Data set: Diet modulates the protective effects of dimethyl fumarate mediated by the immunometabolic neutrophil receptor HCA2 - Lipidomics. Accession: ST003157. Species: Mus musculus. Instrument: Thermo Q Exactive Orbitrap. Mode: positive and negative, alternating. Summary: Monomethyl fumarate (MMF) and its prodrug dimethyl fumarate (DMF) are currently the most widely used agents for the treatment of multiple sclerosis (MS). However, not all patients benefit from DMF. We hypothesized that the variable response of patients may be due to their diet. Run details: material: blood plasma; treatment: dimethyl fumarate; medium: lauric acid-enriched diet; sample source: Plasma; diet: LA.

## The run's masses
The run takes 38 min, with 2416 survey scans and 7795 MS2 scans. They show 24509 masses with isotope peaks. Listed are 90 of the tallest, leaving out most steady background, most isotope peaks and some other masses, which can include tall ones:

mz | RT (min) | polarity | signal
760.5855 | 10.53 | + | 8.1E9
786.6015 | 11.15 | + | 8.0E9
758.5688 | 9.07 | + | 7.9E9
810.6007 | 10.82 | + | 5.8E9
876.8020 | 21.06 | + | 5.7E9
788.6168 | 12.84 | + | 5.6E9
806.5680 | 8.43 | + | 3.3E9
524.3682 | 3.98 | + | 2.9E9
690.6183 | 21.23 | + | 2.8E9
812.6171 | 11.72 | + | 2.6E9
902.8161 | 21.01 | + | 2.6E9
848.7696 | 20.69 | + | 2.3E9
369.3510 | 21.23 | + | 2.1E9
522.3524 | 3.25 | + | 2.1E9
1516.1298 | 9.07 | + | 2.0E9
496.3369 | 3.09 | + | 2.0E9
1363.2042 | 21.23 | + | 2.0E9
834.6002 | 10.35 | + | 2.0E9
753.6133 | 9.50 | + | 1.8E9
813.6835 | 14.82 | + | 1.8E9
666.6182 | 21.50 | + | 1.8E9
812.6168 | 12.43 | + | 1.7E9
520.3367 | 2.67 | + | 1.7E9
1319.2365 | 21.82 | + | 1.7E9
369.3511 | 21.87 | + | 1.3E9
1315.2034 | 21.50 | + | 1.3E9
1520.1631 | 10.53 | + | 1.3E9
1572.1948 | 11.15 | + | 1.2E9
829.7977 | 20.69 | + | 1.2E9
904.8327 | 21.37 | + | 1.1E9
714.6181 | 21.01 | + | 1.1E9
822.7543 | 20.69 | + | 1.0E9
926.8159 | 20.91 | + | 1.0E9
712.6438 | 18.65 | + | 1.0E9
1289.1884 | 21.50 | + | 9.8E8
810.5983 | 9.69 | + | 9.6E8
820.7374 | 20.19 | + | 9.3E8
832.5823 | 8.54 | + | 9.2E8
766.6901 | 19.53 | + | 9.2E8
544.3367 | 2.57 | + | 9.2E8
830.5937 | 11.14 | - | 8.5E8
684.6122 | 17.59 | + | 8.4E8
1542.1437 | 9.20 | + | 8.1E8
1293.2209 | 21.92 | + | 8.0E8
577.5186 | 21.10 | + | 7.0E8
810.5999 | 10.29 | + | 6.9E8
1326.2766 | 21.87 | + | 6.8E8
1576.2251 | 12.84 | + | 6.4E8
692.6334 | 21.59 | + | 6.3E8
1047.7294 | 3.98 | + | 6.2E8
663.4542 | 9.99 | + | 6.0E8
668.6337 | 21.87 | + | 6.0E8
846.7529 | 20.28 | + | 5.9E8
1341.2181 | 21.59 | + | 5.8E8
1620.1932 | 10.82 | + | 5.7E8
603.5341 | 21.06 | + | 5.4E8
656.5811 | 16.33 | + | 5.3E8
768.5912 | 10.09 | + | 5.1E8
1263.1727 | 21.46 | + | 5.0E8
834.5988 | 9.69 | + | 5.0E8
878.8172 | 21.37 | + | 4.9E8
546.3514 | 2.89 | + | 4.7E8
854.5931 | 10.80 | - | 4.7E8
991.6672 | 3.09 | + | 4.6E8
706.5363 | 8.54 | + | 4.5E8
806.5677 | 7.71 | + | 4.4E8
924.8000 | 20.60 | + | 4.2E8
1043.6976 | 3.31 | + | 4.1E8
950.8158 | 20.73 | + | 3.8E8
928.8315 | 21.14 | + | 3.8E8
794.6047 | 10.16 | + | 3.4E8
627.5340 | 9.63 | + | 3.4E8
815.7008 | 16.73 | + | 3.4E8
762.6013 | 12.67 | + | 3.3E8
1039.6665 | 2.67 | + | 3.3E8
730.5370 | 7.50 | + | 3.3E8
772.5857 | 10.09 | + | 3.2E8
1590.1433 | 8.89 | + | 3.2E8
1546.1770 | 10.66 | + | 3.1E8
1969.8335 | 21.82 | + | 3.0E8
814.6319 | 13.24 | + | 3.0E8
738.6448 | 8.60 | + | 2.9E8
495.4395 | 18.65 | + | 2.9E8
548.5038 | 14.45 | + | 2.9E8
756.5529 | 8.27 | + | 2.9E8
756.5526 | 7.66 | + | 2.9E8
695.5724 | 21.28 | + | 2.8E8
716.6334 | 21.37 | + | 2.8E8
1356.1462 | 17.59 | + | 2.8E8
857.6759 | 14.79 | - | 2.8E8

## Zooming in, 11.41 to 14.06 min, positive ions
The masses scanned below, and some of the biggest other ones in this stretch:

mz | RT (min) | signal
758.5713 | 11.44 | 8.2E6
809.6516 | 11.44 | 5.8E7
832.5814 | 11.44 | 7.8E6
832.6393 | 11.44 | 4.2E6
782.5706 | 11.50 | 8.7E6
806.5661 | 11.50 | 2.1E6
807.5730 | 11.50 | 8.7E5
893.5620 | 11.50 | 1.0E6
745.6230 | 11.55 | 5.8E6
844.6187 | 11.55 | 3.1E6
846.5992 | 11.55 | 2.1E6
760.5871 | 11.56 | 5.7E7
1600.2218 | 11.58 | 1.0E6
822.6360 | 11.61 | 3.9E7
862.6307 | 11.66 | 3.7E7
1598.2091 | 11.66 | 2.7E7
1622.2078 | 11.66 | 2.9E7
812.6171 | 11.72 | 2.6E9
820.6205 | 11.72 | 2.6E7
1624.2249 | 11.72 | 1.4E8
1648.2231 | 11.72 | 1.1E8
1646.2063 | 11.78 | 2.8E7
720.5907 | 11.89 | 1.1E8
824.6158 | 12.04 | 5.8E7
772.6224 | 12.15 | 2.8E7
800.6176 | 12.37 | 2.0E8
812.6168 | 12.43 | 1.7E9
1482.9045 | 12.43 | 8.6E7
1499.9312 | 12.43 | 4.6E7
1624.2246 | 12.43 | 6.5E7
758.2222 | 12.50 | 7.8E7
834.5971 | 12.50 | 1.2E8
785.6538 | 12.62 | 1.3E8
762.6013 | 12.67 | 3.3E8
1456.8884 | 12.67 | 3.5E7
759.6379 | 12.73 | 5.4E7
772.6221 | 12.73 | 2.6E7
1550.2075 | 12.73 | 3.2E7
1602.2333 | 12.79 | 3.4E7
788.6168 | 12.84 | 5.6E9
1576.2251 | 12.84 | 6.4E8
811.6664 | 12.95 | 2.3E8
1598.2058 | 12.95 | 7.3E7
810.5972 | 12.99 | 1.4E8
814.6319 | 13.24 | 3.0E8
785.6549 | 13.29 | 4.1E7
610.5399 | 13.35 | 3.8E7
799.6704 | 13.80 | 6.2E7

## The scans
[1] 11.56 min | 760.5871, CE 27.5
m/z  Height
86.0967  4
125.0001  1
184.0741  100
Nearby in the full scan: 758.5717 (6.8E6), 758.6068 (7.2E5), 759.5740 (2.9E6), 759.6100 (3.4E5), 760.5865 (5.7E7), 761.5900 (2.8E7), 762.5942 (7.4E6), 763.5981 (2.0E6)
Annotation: Ion C42H83NO8P+, likely [M+H]+ of C42H82NO8P; structure open. Class: Glycerophospholipids.
Assigned peaks:
  m/z 86.0967 C5H12N+
  m/z 184.0741 C5H15NO4P+

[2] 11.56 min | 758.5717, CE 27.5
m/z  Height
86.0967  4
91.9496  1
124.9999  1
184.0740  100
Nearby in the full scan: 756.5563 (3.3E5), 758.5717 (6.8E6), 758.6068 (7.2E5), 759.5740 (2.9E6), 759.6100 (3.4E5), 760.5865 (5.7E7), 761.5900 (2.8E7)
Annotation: Lipid PC 34:2 (C42H80NO8P, [M+H]+); chains and positions are not fixed.
Assigned peaks:
  m/z 86.0967 C5H12N+
  m/z 184.0740 C5H15NO4P+

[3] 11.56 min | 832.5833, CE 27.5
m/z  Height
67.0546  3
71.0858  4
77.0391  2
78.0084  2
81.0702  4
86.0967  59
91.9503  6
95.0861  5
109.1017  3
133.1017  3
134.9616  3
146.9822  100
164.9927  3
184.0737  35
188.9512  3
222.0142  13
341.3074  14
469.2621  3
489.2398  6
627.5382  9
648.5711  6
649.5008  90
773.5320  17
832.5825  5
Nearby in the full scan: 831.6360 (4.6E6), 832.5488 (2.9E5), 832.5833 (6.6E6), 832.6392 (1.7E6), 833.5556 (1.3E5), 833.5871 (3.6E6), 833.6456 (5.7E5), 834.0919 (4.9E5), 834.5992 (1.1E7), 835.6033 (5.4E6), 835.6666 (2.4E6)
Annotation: Ion C46H84NNaO8P+, likely [M+Na]+ of C46H84NO8P; structure open. Class: Glycerophospholipids. A better scan would help confirm this.
Assigned peaks:
  m/z 71.0858 C5H11+
  m/z 81.0702 C6H9+
  m/z 86.0967 C5H12N+
  m/z 95.0861 C7H11+
  m/z 146.9822 C2H5NaO4P+
  m/z 222.0142 C4H10NNaO6P+
  m/z 341.3074 C21H41O3+
  m/z 489.2398 C25H39NaO6P+
  m/z 832.5825 C46H84NNaO8P+ precursor

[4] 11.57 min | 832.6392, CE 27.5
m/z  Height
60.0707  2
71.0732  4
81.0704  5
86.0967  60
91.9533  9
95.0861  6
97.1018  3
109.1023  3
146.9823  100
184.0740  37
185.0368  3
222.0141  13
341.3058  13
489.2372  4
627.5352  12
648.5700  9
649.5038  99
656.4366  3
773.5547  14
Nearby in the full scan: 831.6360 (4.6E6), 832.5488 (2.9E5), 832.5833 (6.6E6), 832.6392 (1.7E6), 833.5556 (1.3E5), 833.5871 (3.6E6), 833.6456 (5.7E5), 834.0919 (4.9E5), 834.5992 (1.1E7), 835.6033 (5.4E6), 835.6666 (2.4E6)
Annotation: Lipid SM 42:4;O2 (C47H89N2O6P, [M+Na]+); chains and positions are not fixed. What was isolated is the M+1 isotope of that ion. The spectrum may be mixed.

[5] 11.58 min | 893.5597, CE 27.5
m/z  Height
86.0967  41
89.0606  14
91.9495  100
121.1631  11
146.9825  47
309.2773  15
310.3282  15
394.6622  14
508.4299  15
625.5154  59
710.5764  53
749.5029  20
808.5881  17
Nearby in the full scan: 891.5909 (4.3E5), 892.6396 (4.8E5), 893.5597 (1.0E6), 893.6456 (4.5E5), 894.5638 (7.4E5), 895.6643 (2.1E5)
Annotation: Small ions: 89.0606 C4H9O2+, 86.0967 C5H12N+.

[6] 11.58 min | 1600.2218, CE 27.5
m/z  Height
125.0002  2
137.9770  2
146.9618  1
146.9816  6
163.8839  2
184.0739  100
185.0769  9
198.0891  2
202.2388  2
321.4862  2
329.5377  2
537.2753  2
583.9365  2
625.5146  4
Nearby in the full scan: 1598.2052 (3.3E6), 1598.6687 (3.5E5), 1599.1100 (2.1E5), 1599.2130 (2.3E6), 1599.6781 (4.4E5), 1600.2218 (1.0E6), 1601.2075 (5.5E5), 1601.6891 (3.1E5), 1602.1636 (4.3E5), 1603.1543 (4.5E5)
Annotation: Tentative composition C90H173N2O16P2+.
Assigned peaks:
  m/z 184.0739 C5H15NO4P+

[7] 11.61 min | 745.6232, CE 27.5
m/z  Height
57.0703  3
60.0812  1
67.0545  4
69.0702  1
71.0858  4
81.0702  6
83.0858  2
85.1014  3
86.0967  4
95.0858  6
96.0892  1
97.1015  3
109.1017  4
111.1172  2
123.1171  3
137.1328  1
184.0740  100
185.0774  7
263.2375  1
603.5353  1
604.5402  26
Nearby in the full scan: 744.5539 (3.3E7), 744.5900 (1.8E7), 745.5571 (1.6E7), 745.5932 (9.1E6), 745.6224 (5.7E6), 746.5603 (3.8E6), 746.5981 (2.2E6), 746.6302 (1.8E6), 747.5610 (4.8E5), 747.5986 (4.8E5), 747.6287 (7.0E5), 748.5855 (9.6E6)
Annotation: Likely the lipid SM 37:1;O2 (C42H85N2O6P, [M+H]+). The spectrum may be mixed.
Assigned peaks:
  m/z 81.0702 C6H9+
  m/z 95.0858 C7H11+
  m/z 184.0740 C5H15NO4P+

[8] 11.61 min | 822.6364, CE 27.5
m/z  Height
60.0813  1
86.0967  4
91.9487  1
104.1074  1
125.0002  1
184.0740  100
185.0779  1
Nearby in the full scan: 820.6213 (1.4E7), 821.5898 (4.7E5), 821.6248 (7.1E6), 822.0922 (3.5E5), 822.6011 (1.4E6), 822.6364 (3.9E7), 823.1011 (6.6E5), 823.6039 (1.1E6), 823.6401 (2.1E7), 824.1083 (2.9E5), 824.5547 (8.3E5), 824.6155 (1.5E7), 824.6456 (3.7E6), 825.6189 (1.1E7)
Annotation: [M+H]+ of PC O-40:5, C48H88NO7P (rule-based lipid annotation).
Assigned peaks:
  m/z 86.0967 C5H12N+
  m/z 184.0740 C5H15NO4P+

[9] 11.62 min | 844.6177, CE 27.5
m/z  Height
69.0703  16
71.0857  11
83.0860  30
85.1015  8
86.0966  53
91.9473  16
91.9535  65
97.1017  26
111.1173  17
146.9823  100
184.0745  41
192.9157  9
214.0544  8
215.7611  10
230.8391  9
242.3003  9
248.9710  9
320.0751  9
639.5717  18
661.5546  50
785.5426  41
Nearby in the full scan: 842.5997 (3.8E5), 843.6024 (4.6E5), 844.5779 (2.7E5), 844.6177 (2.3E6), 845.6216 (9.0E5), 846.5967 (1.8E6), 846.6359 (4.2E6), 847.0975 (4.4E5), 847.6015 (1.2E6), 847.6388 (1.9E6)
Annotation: Comes out with scan 8, and together they fit one molecule, C48H88NO7P, as [M+H]+ there and [M+Na]+ here. That would make the ion C48H88NNaO7P+.
Assigned peaks:
  m/z 69.0703 C5H9+
  m/z 71.0857 C5H11+
  m/z 83.0860 C6H11+
  m/z 85.1015 C6H13+
  m/z 86.0966 C5H12N+
  m/z 97.1017 C7H13+
  m/z 111.1173 C8H15+
  m/z 146.9823 C2H5NaO4P+
  m/z 785.5426 C45H79NaO7P+ (C3H9N lost)

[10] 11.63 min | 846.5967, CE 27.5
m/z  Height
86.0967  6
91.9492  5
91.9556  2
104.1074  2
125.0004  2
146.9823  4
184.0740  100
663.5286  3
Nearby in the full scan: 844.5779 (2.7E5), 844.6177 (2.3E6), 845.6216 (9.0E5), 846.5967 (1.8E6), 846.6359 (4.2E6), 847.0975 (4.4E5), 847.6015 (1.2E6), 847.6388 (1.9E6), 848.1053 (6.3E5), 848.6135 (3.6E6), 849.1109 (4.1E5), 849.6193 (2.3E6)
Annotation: Composition C47H86NNaO8P+; not identified further. Class: Glycerophospholipids. A better scan would help confirm this. The spectrum may be mixed.
Assigned peaks:
  m/z 86.0967 C5H12N+

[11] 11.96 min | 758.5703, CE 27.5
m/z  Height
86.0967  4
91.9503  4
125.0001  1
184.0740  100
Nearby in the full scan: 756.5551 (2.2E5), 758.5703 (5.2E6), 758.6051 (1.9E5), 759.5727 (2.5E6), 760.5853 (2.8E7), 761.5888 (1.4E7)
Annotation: Lipid PC 34:2 (C42H80NO8P, [M+H]+); chains and positions are not fixed.
Assigned peaks:
  m/z 184.0740 C5H15NO4P+

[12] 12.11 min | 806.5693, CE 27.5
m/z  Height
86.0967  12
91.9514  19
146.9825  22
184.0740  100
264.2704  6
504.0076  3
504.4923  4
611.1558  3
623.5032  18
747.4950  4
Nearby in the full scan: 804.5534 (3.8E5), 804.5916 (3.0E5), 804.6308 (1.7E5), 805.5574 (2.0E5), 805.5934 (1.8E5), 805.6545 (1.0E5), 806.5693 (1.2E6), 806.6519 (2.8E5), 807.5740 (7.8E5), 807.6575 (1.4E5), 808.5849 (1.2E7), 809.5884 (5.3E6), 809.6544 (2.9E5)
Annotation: Tentative composition C44H82NNaO8P+. Class: Glycerophospholipids.
Assigned peaks:
  m/z 86.0967 C5H12N+
  m/z 146.9825 C2H5NaO4P+
  m/z 264.2704 C18H34N+
  m/z 747.4950 C41H73NaO8P+ (C3H9N lost)

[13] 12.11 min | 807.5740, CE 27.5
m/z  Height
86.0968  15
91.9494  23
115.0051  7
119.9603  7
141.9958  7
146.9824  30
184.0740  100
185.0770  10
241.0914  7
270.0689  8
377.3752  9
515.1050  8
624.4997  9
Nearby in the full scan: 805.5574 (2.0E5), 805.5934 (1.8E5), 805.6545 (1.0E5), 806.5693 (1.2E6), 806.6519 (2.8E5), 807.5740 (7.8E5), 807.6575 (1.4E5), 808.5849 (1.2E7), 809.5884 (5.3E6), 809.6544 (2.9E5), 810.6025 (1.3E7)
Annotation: Likely the lipid PC 38:6 (C46H80NO8P, [M+H]+). What was isolated is the M+1 isotope of that ion.

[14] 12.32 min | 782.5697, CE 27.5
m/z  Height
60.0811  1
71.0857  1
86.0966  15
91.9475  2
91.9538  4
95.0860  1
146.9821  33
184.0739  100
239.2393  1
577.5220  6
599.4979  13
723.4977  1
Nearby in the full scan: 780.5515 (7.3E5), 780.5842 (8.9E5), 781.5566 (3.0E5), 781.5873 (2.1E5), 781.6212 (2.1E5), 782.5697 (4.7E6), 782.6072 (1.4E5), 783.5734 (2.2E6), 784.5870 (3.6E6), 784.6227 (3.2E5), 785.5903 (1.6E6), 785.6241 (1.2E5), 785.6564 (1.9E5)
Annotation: Composition C42H82NNaO8P+; not identified further. Class: Glycerophospholipids.
Assigned peaks:
  m/z 86.0966 C5H12N+
  m/z 146.9821 C2H5NaO4P+

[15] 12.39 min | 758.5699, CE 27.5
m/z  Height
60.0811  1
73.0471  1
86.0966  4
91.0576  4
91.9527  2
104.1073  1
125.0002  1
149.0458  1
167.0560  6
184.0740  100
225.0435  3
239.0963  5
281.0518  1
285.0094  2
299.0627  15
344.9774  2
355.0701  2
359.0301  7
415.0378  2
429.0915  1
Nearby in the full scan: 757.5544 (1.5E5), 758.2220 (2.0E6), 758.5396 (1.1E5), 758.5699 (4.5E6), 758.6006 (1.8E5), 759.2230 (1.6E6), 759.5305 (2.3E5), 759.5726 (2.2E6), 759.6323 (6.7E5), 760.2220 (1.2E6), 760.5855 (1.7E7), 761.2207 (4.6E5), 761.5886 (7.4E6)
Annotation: Lipid: PC 34:2 (C42H80NO8P, [M+H]+).
Assigned peaks:
  m/z 184.0740 C5H15NO4P+

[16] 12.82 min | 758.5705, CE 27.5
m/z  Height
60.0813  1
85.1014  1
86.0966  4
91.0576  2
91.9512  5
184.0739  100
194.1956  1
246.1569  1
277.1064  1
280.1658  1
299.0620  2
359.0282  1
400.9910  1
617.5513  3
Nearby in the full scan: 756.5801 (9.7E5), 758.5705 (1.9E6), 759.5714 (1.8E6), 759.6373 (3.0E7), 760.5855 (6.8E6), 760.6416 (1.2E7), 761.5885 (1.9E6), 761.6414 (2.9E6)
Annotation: Fragments are those of a phosphatidylcholine. Mass fits PC 34:2, C42H80NO8P, as [M+H]+.
Assigned peaks:
  m/z 86.0966 C5H12N+
  m/z 184.0739 C5H15NO4P+

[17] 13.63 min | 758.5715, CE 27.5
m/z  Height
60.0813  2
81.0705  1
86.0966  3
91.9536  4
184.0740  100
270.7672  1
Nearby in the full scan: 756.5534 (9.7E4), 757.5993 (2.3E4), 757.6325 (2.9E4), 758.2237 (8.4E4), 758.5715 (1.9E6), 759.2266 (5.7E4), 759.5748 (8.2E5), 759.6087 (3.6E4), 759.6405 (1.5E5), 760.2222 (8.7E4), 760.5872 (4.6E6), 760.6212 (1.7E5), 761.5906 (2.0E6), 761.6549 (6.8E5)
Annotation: Level 3: PC 34:2 | C42H80NO8P | [M+H]+. Only the total of carbons and double bonds is known.
Assigned peaks:
  m/z 184.0740 C5H15NO4P+

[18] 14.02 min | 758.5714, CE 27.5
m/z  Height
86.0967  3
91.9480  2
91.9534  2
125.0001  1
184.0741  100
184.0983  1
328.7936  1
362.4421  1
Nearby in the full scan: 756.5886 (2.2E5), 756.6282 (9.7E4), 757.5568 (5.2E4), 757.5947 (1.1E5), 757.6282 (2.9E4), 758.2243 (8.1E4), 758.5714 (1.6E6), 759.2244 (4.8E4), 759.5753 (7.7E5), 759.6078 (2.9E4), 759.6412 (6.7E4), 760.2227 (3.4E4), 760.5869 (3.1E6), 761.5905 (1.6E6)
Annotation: phosphatidylcholine; PC 34:2; C42H80NO8P; [M+H]+.
Assigned peaks:
  m/z 184.0741 C5H15NO4P+

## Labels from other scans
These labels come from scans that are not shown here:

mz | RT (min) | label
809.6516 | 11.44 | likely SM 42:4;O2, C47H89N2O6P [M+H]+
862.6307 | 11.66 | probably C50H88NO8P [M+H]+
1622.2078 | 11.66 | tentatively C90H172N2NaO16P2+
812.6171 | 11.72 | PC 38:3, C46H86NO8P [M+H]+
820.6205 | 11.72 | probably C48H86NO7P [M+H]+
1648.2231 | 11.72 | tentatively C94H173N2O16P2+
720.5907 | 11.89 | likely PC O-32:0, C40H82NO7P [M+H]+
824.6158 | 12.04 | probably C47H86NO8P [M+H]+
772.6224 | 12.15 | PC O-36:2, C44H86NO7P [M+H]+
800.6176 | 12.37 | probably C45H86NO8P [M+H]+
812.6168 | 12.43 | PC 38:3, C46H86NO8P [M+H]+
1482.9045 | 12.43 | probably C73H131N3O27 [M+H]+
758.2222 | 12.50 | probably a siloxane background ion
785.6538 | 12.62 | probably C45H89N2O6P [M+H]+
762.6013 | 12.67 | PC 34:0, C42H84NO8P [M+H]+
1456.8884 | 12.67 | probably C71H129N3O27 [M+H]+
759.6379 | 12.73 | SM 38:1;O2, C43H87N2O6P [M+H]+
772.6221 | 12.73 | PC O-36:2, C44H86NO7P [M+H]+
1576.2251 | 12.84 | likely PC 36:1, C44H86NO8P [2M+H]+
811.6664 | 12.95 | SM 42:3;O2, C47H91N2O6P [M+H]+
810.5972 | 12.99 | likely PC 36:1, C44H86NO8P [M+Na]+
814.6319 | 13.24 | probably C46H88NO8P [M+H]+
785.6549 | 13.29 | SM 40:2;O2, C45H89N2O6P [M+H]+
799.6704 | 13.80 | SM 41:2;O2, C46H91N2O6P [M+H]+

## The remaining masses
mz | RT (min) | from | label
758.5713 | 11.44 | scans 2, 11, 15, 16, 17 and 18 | PC 34:2, C42H80NO8P [M+H]+
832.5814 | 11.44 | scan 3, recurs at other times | probably C46H84NO8P [M+Na]+ (perhaps background, or a peak's tail)
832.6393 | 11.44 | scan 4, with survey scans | probably an isotope peak of 831.6361
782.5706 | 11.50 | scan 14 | C42H82NNaO8P+
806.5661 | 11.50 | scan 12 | tentatively C44H82NNaO8P+
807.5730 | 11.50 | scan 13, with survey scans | probably an isotope peak of 806.5661
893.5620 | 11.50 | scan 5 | unknown
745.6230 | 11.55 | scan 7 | likely SM 37:1;O2, C42H85N2O6P [M+H]+ (the spectrum may be mixed)
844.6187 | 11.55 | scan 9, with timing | probably [M+Na]+ of the molecule that gives 822.6360 (PC O-40:5)
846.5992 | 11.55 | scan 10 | probably C47H86NNaO8P+ (the spectrum may be mixed)
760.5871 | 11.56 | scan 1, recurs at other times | probably C42H82NO8P [M+H]+ (perhaps background, or a peak's tail)
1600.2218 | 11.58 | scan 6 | tentatively C90H173N2O16P2+
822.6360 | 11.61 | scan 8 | PC O-40:5, C48H88NO7P [M+H]+
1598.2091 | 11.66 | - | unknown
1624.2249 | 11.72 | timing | probably [2M+H]+ of the molecule that gives 812.6171 (PC 38:3)
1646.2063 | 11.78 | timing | probably [2M+Na]+ of the molecule that gives 812.6171 (PC 38:3)
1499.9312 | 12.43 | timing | probably [M+NH4]+ of the molecule that gives 1482.9045 (C73H131N3O27)
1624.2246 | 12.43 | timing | probably [2M+H]+ of the molecule that gives 812.6168 (PC 38:3)
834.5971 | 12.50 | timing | probably [M+Na]+ of the molecule that gives 812.6168 (PC 38:3)
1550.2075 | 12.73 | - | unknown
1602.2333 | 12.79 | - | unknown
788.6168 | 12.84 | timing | probably [M+H]+ of the molecule that gives 1576.2251 (likely PC 36:1)
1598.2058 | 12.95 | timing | probably [2M+Na]+ of the molecule that gives 810.5972 (likely PC 36:1)
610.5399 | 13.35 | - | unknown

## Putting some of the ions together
- At 11.61 min, 2 masses probably come from one molecule, PC O-40:5 (C48H88NO7P): 822.6360 [M+H]+ and 844.6187 [M+Na]+.
- At 11.72 min, 3 masses probably come from one molecule, PC 38:3 (C46H86NO8P): 812.6171 [M+H]+, 1624.2249 [2M+H]+ and 1646.2063 [2M+Na]+.
- At 12.43 min, 3 masses probably come from one molecule, PC 38:3 (C46H86NO8P): 812.6168 [M+H]+, 834.5971 [M+Na]+ and 1624.2246 [2M+H]+.
- At 12.43 min, 2 masses probably come from one molecule, C73H131N3O27: 1482.9045 [M+H]+ and 1499.9312 [M+NH4]+.
- At 12.84 min, 2 masses probably come from one molecule, likely PC 36:1 (C44H86NO8P): 1576.2251 [2M+H]+ and 788.6168 [M+H]+.
- At 12.99 min, 2 masses probably come from one molecule, likely PC 36:1 (C44H86NO8P): 810.5972 [M+Na]+ and 1598.2058 [2M+Na]+.